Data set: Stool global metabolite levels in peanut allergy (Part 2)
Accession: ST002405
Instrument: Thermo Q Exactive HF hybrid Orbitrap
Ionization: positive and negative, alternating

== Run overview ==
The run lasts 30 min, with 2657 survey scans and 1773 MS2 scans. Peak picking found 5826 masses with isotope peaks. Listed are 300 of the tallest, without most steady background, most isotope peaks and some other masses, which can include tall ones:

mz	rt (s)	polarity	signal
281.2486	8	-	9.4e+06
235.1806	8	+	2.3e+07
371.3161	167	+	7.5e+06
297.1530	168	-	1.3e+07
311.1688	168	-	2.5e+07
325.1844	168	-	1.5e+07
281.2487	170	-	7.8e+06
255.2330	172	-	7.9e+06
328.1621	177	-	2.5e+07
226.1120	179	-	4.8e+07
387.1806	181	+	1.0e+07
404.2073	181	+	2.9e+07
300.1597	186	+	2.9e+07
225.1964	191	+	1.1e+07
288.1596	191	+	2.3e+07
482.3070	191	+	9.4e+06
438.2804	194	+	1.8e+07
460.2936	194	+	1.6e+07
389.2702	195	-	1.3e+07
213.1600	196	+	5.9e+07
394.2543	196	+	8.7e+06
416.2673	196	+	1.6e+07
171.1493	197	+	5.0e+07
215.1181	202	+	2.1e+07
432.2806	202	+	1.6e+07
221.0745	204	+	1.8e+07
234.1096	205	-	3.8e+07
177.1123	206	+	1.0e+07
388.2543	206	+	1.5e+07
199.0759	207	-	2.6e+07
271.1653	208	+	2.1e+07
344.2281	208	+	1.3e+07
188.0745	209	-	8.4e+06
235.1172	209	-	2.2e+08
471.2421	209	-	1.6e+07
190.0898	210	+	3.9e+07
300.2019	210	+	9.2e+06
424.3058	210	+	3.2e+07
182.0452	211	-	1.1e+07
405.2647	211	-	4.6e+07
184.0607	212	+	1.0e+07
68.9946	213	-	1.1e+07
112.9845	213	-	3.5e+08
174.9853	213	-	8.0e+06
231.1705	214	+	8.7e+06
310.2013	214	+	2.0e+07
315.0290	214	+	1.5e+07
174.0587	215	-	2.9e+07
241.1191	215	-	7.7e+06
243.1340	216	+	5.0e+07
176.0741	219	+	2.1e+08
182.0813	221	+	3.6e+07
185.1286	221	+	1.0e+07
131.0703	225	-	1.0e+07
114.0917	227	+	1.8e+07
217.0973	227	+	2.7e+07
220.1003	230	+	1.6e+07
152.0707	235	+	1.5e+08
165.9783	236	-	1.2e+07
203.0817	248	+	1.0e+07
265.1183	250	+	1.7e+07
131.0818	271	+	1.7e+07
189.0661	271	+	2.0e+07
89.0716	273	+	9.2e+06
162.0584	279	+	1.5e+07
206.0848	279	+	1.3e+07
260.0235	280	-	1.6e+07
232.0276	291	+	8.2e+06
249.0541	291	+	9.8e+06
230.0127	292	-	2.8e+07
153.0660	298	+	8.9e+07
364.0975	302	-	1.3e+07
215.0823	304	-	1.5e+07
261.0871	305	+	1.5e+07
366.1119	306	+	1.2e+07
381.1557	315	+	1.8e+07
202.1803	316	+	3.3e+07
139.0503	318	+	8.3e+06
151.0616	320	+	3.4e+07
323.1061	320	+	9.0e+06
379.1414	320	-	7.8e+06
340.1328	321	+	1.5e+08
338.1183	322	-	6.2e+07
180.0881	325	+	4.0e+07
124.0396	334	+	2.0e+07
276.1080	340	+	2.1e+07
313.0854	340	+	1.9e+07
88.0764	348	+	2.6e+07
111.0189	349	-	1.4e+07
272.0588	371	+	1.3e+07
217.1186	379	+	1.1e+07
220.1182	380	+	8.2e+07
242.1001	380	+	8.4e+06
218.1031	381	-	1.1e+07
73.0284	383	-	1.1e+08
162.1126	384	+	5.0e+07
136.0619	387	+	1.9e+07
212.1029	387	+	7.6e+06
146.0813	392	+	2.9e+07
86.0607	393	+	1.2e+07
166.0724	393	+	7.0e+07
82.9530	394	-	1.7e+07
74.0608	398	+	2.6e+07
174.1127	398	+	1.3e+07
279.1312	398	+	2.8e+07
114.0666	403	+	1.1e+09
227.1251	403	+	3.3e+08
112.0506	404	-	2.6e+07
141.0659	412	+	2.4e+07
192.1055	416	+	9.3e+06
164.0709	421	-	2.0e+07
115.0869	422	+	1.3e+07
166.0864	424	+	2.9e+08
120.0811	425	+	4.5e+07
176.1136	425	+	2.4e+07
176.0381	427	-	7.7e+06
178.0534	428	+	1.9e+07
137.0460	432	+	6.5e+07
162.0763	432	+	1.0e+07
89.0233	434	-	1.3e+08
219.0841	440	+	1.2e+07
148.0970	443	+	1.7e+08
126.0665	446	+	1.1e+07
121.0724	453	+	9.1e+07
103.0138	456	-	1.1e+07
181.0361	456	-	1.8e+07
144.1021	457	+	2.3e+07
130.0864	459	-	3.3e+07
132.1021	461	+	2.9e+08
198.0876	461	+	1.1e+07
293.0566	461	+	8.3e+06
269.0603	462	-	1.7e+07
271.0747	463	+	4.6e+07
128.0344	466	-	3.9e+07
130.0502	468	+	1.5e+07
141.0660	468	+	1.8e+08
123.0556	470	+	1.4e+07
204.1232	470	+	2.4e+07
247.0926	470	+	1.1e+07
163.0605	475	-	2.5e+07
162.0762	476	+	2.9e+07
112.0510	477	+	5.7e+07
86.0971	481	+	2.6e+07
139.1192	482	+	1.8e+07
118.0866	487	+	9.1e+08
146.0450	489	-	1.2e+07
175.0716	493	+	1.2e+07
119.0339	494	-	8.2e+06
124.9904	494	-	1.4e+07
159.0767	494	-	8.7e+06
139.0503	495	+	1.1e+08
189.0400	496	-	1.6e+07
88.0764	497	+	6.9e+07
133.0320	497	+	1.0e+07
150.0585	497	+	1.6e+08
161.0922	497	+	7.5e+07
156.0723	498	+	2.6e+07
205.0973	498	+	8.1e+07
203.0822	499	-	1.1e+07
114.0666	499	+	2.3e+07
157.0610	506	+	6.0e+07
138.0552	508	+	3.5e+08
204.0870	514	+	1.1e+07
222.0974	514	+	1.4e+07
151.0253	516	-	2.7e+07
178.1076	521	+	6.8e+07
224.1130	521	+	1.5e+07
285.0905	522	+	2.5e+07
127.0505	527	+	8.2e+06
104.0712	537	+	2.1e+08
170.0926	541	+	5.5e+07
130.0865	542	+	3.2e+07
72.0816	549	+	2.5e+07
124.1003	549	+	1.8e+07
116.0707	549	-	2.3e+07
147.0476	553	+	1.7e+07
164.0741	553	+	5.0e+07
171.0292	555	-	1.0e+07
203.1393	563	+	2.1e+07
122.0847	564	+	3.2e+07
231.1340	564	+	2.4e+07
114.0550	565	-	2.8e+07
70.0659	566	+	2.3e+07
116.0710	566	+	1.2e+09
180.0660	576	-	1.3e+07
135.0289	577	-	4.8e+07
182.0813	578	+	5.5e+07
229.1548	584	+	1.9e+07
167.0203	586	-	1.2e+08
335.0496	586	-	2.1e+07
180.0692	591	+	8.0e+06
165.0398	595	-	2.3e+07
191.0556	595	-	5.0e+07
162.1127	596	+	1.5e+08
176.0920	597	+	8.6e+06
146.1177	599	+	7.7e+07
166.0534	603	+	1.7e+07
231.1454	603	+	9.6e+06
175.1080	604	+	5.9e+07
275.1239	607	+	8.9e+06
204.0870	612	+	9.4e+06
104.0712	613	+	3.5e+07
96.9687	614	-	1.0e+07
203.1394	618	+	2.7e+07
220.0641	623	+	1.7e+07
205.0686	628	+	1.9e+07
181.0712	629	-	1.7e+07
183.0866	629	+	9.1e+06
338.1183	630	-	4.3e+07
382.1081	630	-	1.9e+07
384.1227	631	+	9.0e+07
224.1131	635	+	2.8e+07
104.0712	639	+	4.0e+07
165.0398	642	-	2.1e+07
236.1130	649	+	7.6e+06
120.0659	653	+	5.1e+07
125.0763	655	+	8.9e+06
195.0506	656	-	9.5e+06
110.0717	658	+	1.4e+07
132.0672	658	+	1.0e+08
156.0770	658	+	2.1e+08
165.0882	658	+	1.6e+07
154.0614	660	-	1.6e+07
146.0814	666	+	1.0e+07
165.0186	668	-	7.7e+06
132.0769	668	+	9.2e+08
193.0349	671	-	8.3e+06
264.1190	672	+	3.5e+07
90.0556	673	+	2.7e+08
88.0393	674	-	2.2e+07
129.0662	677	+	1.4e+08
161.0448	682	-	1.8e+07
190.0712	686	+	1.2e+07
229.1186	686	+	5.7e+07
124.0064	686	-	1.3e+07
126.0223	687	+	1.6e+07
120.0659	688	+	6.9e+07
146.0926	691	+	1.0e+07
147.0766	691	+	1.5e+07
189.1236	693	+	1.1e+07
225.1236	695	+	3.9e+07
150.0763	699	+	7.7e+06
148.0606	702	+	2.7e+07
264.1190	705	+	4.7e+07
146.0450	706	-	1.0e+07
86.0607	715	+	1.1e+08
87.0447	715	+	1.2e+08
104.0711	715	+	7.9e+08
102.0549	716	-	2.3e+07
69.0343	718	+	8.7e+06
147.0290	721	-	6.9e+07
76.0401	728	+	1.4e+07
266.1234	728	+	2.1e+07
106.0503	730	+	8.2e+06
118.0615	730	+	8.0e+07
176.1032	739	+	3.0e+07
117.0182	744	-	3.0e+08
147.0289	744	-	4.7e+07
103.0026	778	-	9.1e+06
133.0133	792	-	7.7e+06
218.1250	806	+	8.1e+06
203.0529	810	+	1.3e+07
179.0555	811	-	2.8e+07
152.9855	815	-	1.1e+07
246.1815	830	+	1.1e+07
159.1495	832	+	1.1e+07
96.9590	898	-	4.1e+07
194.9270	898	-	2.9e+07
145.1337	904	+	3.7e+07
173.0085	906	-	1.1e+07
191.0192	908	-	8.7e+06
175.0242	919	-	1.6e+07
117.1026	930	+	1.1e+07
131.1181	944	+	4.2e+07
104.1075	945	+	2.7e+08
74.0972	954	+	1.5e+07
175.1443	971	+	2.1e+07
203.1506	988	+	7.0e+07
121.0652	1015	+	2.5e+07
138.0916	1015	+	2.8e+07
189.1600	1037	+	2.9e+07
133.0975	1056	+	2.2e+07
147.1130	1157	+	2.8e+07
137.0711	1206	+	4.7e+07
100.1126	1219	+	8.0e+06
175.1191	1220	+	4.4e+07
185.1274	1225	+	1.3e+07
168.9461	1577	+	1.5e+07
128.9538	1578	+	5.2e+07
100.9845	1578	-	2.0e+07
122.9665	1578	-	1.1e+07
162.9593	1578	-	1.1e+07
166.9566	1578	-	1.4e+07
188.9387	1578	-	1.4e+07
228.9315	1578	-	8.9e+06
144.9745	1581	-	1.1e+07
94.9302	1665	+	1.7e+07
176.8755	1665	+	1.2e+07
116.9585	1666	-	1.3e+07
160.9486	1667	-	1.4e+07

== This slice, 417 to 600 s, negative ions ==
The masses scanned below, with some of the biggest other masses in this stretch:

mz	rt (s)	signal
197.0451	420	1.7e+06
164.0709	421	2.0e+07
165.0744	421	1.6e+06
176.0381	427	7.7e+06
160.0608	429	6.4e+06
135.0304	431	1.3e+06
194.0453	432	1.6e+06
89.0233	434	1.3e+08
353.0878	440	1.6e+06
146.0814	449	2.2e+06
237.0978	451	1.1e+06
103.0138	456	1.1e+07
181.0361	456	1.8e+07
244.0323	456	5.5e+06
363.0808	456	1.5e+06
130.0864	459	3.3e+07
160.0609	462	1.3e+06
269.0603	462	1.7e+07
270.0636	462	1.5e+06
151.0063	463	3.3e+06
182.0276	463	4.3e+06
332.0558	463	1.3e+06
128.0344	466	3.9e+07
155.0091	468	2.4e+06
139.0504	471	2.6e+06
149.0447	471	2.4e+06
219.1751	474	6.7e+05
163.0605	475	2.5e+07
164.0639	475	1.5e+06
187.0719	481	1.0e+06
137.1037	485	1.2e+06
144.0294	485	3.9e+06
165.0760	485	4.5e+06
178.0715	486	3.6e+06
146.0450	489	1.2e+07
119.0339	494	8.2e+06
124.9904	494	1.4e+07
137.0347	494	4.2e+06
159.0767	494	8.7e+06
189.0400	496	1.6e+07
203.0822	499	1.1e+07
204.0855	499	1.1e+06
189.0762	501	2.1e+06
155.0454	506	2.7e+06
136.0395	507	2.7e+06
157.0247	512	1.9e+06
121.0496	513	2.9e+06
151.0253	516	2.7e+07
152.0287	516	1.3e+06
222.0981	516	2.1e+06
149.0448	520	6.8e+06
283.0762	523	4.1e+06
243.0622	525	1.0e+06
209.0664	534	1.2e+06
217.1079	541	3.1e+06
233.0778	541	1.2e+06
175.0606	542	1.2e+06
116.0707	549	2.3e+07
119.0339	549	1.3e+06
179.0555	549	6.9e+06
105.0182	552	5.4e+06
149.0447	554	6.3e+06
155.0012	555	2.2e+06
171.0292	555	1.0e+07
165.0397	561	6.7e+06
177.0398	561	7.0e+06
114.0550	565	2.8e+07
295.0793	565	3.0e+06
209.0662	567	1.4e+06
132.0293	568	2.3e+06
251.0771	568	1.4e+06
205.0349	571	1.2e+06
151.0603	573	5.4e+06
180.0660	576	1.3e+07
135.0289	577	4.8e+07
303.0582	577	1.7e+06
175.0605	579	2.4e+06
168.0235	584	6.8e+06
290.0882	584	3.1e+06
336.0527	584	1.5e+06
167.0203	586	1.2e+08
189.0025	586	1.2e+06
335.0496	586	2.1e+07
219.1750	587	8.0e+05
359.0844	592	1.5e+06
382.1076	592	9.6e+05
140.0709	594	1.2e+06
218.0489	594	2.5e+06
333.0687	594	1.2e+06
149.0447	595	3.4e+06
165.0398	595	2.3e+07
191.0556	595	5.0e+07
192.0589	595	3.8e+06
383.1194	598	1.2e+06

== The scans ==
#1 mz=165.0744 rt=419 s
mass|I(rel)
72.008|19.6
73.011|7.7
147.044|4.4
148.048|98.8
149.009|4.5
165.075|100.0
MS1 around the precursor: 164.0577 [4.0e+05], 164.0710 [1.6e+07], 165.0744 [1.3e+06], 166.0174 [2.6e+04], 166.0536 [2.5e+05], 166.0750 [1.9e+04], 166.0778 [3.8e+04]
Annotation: Best ion formula, uncertain: C9H10NO2-. What was isolated is the M+1 isotope of that ion.

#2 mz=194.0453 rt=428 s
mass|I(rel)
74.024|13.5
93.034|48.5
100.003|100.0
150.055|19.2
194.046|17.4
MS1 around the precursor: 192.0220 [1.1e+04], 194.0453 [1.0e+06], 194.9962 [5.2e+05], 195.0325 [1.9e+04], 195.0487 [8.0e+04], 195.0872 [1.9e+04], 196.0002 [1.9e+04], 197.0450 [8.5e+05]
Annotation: Best ion formula, uncertain: C9H8NO4-. The call may need more than this one scan.

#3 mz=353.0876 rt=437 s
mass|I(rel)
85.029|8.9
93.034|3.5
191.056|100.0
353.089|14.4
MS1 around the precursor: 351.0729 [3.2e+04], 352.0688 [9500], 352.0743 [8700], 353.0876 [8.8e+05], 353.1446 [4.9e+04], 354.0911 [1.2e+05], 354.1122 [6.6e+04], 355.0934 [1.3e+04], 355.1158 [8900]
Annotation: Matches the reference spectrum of Chlorogenic Acid. Formula C16H18O9, ion [M-H]-, structure O=C(C=Cc1ccc(O)c(O)c1)OC1CC(O)(C(=O)O)CC(O)C1O. Alternative with the same formula: 1-Caffeoylquinic acid (O=C(C=Cc1ccc(O)c(O)c1)OC1(C(=O)O)CC(O)C(O)C(O)C1).
Peak formulas, by exact mass:
85.029 C4H5O2-
93.034 C6H5O-
191.056 C7H11O6-
353.089 C16H17O9- precursor

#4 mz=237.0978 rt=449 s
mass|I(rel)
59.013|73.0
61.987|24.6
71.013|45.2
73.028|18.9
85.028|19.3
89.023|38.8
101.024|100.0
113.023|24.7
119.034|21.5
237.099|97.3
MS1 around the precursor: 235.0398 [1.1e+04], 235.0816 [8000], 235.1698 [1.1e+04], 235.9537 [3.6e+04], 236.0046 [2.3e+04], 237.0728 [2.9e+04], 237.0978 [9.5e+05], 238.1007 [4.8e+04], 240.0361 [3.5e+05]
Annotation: Best ion formula, uncertain: C9H17O7-. A better scan would help confirm this.
Peak formulas, by exact mass:
71.013 C3H3O2-
89.023 C3H5O3-
101.024 C4H5O3-
113.023 C5H5O3-
237.099 C9H17O7- precursor

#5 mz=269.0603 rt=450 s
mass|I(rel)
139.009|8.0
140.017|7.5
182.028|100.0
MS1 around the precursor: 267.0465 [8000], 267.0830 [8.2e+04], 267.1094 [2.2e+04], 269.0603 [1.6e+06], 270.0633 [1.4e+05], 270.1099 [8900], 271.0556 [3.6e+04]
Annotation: [M-H]- of C11H14N2O4S, probably 3-(Cystein-S-yl)paracetamol, CC(=O)Nc1ccc(O)c(SCC(N)C(=O)O)c1.
Peak formulas, by exact mass:
140.017 C6H6NOS-
182.028 C8H8NO2S- (*Sc1cc(NC(C)=O)ccc1O)
Structure candidates for C11H14N2O4S [M-H]-, most likely first:
3-(Cystein-S-yl)paracetamol, CC(=O)Nc1ccc(O)c(SCC(N)C(=O)O)c1, p=0.72
CC(=O)Nc1ccc(O)cc1SCC(N)C(=O)O, p=0.06
not listed, p=0.22

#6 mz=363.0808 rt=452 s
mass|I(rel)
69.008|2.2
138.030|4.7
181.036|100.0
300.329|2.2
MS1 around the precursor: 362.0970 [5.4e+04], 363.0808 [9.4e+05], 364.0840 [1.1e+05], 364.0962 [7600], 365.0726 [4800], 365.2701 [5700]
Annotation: Composition C12H11N8O6-; not identified further.
Peak formulas, by exact mass:
138.030 C5H4N3O2-
181.036 C6H5N4O3-

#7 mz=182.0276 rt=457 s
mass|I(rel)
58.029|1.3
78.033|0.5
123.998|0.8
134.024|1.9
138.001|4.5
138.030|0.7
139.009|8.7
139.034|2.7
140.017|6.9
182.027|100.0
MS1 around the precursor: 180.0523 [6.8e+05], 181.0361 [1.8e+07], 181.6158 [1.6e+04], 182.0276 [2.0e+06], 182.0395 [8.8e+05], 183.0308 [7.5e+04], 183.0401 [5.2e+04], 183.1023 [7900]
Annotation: Appears at about the same time as scan 5, which has this ion among its fragments, so it may be a piece broken off in the ion source. From this scan alone: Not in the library, but it fragments like 3-Hydroxyacetaminophen (CC(=O)Nc1ccc(O)c(O)c1) offset by +15.9772 = +S -O. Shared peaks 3, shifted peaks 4. Ion C8H8NO2S-, neutral C8H9NO2S. Treat the relationship as a lead only.
Peak formulas, by exact mass:
134.024 C7H4NO2-
138.001 C6H4NOS-
139.009 C6H5NOS-•
140.017 C6H6NOS-
182.027 C8H8NO2S- precursor

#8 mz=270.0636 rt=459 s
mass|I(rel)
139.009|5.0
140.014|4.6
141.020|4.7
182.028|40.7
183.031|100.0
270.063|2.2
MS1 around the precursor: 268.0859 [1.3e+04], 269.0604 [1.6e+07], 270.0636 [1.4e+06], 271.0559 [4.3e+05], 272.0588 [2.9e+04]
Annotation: Best ion formula, uncertain: C11H13N2O4S-. What was isolated is the M+1 isotope of that ion.

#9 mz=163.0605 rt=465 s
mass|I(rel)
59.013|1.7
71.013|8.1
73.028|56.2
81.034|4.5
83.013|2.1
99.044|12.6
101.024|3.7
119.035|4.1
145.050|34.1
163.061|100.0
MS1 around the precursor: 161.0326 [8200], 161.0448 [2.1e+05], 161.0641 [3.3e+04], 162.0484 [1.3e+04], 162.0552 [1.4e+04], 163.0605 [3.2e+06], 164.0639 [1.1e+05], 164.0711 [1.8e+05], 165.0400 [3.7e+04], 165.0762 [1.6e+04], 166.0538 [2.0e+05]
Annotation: Best ion formula, uncertain: C6H11O5-. A better scan would help confirm this.
Peak formulas, by exact mass:
71.013 C3H3O2-
73.028 C3H5O2-
99.044 C5H7O2-
101.024 C4H5O3-
119.035 C4H7O4-
145.050 C6H9O4-
163.061 C6H11O5- precursor

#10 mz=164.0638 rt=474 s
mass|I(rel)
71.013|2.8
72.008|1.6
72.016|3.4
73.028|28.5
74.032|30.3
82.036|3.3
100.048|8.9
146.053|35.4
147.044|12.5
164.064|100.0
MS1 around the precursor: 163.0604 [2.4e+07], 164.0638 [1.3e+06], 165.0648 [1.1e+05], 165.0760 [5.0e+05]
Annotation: Neutral losses: H2O to 146.053, CH2O2 + H2O to 100.048. No confident formula. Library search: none.

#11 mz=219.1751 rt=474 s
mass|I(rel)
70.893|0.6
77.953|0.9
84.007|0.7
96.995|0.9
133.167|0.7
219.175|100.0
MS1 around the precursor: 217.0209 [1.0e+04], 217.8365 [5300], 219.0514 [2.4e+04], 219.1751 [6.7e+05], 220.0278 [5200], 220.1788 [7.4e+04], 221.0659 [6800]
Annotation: Best ion formula, uncertain: C15H23O-.

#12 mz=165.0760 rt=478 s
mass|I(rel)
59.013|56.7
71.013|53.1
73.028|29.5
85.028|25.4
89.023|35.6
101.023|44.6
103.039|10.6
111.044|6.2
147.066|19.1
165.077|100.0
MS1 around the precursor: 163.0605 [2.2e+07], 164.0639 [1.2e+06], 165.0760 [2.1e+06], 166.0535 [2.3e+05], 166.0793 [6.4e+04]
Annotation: Best ion formula, uncertain: C6H13O5-. A better scan would help confirm this.

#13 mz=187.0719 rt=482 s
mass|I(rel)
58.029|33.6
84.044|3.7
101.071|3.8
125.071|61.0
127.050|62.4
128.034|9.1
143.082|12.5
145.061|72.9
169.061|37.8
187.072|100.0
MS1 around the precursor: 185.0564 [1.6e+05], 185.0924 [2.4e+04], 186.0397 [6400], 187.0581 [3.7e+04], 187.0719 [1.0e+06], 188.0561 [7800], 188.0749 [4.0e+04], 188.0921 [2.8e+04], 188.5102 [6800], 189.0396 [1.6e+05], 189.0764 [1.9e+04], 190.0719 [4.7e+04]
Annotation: C7H12N2O4, seen as [M-H]-. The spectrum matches Aceglutamide, CC(=O)NC(CCC(N)=O)C(=O)O (MSI level 2).
Peak formulas, by exact mass:
125.071 C6H9N2O-
127.050 C5H7N2O2-
143.082 C6H11N2O2-
145.061 C5H9N2O3-
169.061 C7H9N2O3-
187.072 C7H11N2O4- precursor

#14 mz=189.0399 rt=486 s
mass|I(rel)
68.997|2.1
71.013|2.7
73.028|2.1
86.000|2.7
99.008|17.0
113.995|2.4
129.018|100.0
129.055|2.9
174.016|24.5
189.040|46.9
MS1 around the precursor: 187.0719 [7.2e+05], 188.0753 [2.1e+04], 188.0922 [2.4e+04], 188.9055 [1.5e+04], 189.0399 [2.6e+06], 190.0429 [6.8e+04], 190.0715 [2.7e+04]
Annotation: Composition C7H9O6-; not identified further.
Peak formulas, by exact mass:
129.018 C5H5O4-
174.016 C6H6O6-•
189.040 C7H9O6- precursor

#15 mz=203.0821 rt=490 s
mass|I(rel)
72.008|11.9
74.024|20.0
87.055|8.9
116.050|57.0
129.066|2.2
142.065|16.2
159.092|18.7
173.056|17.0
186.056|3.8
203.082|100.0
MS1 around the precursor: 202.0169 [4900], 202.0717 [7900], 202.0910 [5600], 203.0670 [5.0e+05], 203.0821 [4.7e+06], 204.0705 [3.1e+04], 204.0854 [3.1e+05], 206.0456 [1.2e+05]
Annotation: [M-H]-, C11H12N2O2, NC(Cc1c[nH]c2ccccc12)C(=O)O, Tryptophan [level 2].
Peak formulas, by exact mass:
116.050 C8H6N- (*c1c[nH]c2ccccc12)
142.065 C10H8N-
159.092 C10H11N2-
186.056 C11H8NO2-
203.082 C11H11N2O2- precursor

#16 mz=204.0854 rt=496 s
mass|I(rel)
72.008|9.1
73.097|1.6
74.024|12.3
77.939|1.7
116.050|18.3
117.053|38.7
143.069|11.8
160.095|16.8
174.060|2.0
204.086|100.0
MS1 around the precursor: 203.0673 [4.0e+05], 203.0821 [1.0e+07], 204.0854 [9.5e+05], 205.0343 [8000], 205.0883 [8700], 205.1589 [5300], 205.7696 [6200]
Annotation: Neutral losses: CO2 to 160.095. Fragments with one fitting formula: 74.024 C2H4NO2-. No confident formula. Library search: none.

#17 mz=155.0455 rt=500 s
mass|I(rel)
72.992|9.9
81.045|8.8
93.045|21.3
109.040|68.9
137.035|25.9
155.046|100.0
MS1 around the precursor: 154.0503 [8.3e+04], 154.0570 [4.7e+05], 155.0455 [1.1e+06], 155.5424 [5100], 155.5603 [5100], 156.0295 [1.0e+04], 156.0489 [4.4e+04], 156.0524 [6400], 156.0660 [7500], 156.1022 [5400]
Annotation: Neutral losses: H2O to 137.035, CH2O2 to 109.040, C2H2O3 to 81.045. No confident formula. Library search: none.

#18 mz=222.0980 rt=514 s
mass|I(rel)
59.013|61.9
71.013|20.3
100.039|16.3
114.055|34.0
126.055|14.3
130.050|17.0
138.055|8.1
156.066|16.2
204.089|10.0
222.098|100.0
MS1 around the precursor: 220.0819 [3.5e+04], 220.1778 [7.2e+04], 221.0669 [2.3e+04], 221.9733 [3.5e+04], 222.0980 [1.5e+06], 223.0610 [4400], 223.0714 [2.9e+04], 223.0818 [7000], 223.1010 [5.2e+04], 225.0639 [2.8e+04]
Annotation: Neutral losses: H2O to 204.089. Fragments with one fitting formula: 71.013 C3H3O2-. No confident formula. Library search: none.

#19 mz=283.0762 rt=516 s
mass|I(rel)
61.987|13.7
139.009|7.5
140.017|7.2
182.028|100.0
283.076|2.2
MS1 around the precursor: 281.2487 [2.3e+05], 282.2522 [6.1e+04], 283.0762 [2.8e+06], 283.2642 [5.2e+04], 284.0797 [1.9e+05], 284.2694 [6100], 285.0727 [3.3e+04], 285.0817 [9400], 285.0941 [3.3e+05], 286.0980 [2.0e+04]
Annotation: Ranked ion formulas (unconfirmed): C12H15N2O4S-, score 0.73. Under C12H15N2O4S-: fragments: 182.028 C8H8NO2S-, 140.017 C6H6NOS-. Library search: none.

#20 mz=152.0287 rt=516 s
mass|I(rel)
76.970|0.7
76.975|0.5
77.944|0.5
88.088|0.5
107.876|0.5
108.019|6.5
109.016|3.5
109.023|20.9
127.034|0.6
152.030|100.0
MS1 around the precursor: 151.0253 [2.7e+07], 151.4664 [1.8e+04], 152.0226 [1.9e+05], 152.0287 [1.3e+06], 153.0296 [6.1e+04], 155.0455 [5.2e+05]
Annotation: Neutral losses: HNCO to 109.023. No confident formula. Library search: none.

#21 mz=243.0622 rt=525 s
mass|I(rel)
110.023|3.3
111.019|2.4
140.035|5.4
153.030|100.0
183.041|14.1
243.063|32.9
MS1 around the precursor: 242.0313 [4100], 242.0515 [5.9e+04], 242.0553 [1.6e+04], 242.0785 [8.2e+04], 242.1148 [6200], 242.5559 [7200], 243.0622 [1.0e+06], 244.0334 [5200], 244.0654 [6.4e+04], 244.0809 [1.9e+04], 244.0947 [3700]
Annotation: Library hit: Pseudouridine; C9H12N2O6; [M-H]-; OCC1OC(c2cnc(O)nc2O)C(O)C1O.
Peak formulas, by exact mass:
140.035 C6H6NO3-
153.030 C6H5N2O3-
183.041 C7H7N2O4-
243.063 C9H11N2O6- precursor

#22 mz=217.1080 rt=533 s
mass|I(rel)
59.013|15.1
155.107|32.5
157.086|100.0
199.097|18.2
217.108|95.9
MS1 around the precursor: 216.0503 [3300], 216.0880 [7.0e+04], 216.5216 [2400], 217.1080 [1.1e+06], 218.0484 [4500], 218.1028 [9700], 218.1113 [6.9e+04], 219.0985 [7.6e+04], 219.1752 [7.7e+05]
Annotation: Composition C10H17O5-; not identified further.
Peak formulas, by exact mass:
155.107 C9H15O2-
157.086 C8H13O3-
199.097 C10H15O4-
217.108 C10H17O5- precursor

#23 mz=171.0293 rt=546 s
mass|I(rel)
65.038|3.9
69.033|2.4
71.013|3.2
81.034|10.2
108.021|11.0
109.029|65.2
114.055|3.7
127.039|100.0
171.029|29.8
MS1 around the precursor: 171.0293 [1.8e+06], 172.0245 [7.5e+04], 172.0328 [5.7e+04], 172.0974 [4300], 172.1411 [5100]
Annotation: Putatively 3-dehydroshikimate (C7H8O5, [M-H]-): O=C(O)C1=CC(=O)C(O)C(O)C1.
Peak formulas, by exact mass:
81.034 C5H5O-
108.021 C6H4O2-•
109.029 C6H5O2-
127.039 C6H7O3-
171.029 C7H7O5- precursor

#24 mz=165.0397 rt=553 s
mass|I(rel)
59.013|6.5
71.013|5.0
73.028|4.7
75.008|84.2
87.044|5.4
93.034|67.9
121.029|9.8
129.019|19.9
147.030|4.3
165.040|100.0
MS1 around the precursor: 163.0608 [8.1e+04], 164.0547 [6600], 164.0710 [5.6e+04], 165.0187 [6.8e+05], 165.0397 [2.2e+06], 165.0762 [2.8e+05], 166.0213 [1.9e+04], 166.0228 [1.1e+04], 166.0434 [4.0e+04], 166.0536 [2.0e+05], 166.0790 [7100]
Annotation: Composition C5H9O6-; not identified further. A better scan would help confirm this.

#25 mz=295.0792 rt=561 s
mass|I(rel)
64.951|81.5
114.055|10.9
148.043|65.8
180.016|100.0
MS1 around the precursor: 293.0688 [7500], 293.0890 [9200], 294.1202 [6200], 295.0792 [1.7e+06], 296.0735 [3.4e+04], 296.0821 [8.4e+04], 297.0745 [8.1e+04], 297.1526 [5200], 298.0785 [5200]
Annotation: [M-H]- of C10H20N2O4S2, probably Penicillamine disulfide, CC(C)(SSC(C)(C)C(N)C(=O)O)C(N)C(=O)O. Class: Carboxylic acids and derivatives.
Peak formulas, by exact mass:
114.055 C5H8NO2- (*C(C)(C)C(N)C(=O)O)
148.043 C5H10NO2S- (*SC(C)(C)C(N)C(=O)O)
180.016 C5H10NO2S2- (*SSC(C)(C)C(N)C(=O)O)
Structure candidates for C10H20N2O4S2 [M-H]-, most likely first:
Penicillamine disulfide, CC(C)(SSC(C)(C)C(N)C(=O)O)C(N)C(=O)O, p=0.71
not listed, p=0.29

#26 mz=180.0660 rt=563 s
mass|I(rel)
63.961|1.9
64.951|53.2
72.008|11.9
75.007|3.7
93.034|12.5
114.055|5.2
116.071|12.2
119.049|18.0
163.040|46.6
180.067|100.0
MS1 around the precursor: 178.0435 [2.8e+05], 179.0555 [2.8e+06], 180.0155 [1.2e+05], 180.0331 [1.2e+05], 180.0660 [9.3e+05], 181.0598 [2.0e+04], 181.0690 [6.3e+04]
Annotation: Composition C9H10NO3-; not identified further. A better scan would help confirm this.

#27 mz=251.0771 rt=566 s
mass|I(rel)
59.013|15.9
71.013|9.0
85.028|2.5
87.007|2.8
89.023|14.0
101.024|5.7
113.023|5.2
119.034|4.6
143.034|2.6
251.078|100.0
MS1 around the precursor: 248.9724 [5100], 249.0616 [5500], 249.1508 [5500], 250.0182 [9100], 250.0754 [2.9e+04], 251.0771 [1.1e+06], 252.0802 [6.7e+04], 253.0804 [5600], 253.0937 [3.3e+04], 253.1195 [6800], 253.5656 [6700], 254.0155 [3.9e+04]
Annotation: Composition C9H15O8-; not identified further. A better scan would help confirm this.

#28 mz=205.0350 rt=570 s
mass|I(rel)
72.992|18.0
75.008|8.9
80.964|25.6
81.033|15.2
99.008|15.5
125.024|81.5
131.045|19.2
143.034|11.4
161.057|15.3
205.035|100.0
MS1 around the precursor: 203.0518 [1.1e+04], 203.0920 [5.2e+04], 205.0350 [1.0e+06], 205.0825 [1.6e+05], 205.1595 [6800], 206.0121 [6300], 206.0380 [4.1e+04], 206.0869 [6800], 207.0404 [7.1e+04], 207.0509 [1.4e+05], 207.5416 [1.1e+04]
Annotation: Composition C7H9O7-; not identified further. This ion alone may not settle the call.
Peak formulas, by exact mass:
75.008 C2H3O3-
99.008 C4H3O3-
125.024 C6H5O3-
143.034 C6H7O4-
205.035 C7H9O7- precursor

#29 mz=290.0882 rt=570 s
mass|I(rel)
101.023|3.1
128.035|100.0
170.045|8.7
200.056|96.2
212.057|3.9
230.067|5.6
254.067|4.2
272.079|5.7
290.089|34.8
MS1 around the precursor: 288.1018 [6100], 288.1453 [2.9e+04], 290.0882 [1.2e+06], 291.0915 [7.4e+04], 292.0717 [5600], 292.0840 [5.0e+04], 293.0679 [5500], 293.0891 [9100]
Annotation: Ion C11H16NO8-, likely [M-H]- of C11H17NO8; structure open.
Peak formulas, by exact mass:
128.035 C5H6NO3-
170.045 C7H8NO4-
200.056 C8H10NO5-
230.067 C9H12NO6-
254.067 C11H12NO6-
272.079 C11H14NO7-
290.089 C11H16NO8- precursor

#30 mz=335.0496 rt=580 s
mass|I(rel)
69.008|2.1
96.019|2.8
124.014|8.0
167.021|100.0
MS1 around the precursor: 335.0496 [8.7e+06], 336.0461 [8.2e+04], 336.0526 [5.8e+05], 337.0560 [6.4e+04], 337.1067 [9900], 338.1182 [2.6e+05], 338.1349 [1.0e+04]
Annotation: Composition C10H7N8O6-; not identified further.
Peak formulas, by exact mass:
167.021 C5H3N4O3-

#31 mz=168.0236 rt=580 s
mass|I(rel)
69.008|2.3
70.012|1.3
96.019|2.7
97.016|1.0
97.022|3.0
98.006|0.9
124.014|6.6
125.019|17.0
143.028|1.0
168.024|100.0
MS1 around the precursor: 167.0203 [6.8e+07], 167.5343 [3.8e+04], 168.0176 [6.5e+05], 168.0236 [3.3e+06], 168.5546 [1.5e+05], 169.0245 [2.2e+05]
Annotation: Best ion formula, uncertain: C5H3N4O3-. What was isolated is the M+1 isotope of that ion.

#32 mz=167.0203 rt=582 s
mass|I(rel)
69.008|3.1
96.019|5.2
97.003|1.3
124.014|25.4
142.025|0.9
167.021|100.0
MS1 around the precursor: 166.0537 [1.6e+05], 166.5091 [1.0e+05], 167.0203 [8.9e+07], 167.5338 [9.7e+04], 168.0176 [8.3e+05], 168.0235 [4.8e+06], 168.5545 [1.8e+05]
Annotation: C5H4N4O3, seen as [M-H]-. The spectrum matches Uric acid, O=c1[nH]c(=O)c2[nH]c(=O)[nH]c2[nH]1 (MSI level 2).
Peak formulas, by exact mass:
96.019 C3H2N3O-
124.014 C4H2N3O2-
167.021 C5H3N4O3- precursor

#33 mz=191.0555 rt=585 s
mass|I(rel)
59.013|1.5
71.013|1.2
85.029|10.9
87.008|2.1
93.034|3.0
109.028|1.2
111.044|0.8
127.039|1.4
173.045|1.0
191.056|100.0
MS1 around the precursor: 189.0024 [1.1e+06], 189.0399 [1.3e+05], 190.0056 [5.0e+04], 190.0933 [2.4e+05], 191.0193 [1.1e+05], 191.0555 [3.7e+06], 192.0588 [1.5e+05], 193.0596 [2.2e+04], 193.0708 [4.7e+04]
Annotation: Level 2: Quinic acid | C7H12O6 | [M-H]- | O=C(O)C1(O)CC(O)C(O)C(O)C1.
Peak formulas, by exact mass:
85.029 C4H5O2-
87.008 C3H3O3-
93.034 C6H5O-
127.039 C6H7O3-
173.045 C7H9O5-
191.056 C7H11O6- precursor

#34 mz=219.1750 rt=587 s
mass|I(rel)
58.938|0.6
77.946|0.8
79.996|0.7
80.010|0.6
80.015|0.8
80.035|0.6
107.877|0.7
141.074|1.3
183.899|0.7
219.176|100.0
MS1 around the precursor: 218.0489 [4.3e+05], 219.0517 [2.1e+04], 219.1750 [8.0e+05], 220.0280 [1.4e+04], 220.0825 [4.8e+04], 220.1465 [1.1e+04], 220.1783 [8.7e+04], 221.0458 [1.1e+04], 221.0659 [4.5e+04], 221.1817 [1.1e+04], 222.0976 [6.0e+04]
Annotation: Best ion formula, uncertain: C15H23O-. A better scan would help confirm this.

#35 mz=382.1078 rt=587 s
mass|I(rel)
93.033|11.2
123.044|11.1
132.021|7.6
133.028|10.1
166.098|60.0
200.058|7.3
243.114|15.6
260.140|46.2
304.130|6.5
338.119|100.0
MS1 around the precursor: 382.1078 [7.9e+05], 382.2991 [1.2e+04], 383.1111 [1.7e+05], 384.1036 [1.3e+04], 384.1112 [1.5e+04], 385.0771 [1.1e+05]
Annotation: Ion C16H20N3O6S-, likely [M-H]- of C16H21N3O6S; structure open.
Peak formulas, by exact mass:
93.033 C4H3N3-•
123.044 C5H5N3O-•
166.098 C8H12N3O-
200.058 C8H10NO5-
243.114 C14H15N2O2-
260.140 C14H18N3O2-
304.130 C15H18N3O4-
338.119 C15H20N3O4S-
Structure candidates for C16H21N3O6S [M-H]-, most likely first:
CC(C)(S)C(N=CC(NC(=O)C(N)c1ccc(O)cc1)C(=O)O)C(=O)O, p=0.44
amoxicilloic acid, CC1(C)SC(C(NC(=O)C(N)c2ccc(O)cc2)C(=O)O)NC1C(=O)O, p=0.30
not listed, p=0.26

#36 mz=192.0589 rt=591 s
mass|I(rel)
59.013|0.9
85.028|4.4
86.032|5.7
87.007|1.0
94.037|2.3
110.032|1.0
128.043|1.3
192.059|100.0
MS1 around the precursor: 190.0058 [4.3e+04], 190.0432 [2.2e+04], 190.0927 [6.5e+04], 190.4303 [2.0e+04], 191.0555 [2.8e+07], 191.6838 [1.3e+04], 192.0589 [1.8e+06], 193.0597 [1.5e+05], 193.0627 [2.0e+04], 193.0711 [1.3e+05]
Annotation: Best ion formula, uncertain: C7H11O6-. What was isolated is the M+1 isotope of that ion.

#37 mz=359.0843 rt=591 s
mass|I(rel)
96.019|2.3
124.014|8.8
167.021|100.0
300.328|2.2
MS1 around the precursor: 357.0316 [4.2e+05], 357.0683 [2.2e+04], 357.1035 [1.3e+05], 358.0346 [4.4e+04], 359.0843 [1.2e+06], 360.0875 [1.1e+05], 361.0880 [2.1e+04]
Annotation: Best ion formula, uncertain: C11H19O13-. This ion alone may not settle the call.
Peak formulas, by exact mass:
167.021 C4H7O7-

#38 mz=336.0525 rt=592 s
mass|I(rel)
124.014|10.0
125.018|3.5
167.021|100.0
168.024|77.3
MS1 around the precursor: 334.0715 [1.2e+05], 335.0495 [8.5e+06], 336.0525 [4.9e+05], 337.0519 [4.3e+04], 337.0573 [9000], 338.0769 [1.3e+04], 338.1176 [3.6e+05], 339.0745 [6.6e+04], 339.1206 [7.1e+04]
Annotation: Best ion formula, uncertain: C10H7N8O6-. What was isolated is the M+1 isotope of that ion.

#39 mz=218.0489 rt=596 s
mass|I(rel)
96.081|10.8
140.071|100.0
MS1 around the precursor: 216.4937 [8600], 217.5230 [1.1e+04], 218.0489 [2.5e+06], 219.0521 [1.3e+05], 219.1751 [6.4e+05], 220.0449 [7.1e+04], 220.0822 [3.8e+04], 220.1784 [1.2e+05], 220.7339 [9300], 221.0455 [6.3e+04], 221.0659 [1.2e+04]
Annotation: Best ion formula, uncertain: C8H10NO6-. What was isolated is the M+2 isotope of that ion.

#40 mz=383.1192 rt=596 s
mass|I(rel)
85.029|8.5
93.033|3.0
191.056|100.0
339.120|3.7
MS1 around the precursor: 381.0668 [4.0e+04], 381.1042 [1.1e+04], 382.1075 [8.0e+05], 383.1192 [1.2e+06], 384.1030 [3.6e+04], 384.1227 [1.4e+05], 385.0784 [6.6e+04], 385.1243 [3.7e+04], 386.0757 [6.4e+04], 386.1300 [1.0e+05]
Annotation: Elutes with scan 33, and the two masses fit one molecule, C7H12O6, as [M-H]- there and [2M-H]- here. The ion is then C14H23O12-.
Peak formulas, by exact mass:
85.029 C4H5O2-
191.056 C7H11O6-

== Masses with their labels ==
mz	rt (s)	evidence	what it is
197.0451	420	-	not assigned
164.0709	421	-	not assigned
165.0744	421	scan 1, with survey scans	probably an isotope peak of 164.0709
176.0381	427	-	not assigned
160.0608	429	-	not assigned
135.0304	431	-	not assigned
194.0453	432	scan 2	tentatively C9H8NO4-
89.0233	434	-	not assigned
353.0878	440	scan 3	putatively Chlorogenic Acid or an isomer, C16H18O9 [M-H]-
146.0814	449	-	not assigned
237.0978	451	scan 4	tentatively C9H17O7-
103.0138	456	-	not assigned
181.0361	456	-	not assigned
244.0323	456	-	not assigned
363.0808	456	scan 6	C12H11N8O6-
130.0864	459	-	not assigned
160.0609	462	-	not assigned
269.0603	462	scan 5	likely 3-(Cystein-S-yl)paracetamol, C11H14N2O4S [M-H]-
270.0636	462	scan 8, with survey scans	probably an isotope peak of 269.0603
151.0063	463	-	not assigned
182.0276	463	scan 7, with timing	C8H8NO2S-, probably an in-source fragment of the molecule that gives 269.0603 (likely 3-(Cystein-S-yl)paracetamol)
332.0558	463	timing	probably [M+NO3]- of the molecule that gives 269.0603 (likely 3-(Cystein-S-yl)paracetamol)
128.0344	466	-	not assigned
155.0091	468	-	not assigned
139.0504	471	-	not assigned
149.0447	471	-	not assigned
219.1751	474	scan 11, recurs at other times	tentatively C15H23O- (perhaps background, or a peak's tail)
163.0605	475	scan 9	tentatively C6H11O5-
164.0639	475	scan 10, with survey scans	probably an isotope peak of 163.0605
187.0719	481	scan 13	putatively Aceglutamide, C7H12N2O4 [M-H]-
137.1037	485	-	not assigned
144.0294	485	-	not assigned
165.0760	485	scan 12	tentatively C6H13O5-
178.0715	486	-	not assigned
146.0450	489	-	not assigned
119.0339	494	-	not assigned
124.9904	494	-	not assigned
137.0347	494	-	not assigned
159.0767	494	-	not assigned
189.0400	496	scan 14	C7H9O6-
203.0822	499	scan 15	putatively Tryptophan, C11H12N2O2 [M-H]-
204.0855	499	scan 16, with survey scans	probably an isotope peak of 203.0822
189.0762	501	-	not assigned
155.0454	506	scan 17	not assigned
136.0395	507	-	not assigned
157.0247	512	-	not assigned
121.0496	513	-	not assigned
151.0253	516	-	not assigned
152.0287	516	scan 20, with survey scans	probably an isotope peak of 151.0253
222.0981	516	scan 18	not assigned
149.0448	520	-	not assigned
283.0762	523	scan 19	not assigned
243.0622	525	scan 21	putatively Pseudouridine, C9H12N2O6 [M-H]-
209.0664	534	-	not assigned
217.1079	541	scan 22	C10H17O5-
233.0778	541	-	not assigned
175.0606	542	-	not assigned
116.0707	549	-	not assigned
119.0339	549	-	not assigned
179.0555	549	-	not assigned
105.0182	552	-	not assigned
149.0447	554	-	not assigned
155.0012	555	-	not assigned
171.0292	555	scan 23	putatively 3-dehydroshikimate, C7H8O5 [M-H]-
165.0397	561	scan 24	probably C5H9O6-
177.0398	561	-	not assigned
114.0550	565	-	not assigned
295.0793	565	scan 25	likely Penicillamine disulfide, C10H20N2O4S2 [M-H]-
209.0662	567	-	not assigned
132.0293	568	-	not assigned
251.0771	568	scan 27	probably C9H15O8-
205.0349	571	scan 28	probably C7H9O7-
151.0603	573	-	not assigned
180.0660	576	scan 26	probably C9H10NO3-
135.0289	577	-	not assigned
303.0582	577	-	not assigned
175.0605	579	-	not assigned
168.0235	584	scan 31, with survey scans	probably an isotope peak of 167.0203
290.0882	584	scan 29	probably C11H17NO8 [M-H]-
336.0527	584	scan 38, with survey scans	probably an isotope peak of 335.0496
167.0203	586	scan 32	putatively Uric acid, C5H4N4O3 [M-H]-
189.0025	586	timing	probably [M+Na-2H]- of the molecule that gives 167.0203 (putatively Uric acid)
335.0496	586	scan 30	C10H7N8O6-
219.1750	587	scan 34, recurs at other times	tentatively C15H23O- (perhaps background, or a peak's tail)
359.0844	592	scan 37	tentatively C11H19O13-
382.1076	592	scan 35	probably C16H21N3O6S [M-H]-
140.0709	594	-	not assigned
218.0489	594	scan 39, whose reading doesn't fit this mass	not assigned
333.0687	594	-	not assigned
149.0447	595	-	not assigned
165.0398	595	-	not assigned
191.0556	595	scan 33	putatively Quinic acid, C7H12O6 [M-H]-
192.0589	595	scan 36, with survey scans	probably an isotope peak of 191.0556
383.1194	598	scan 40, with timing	probably [2M-H]- of the molecule that gives 191.0556 (putatively Quinic acid)

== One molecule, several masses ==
- At 462 s, 3 masses probably come from one molecule, likely 3-(Cystein-S-yl)paracetamol (C11H14N2O4S): 269.0603 [M-H]-, 332.0558 [M+NO3]- and 182.0276 fragment.
- At 586 s, 2 masses probably come from one molecule, putatively Uric acid (C5H4N4O3): 167.0203 [M-H]- and 189.0025 [M+Na-2H]-.
- At 595 s, 2 masses probably come from one molecule, putatively Quinic acid (C7H12O6): 191.0556 [M-H]- and 383.1194 [2M-H]-.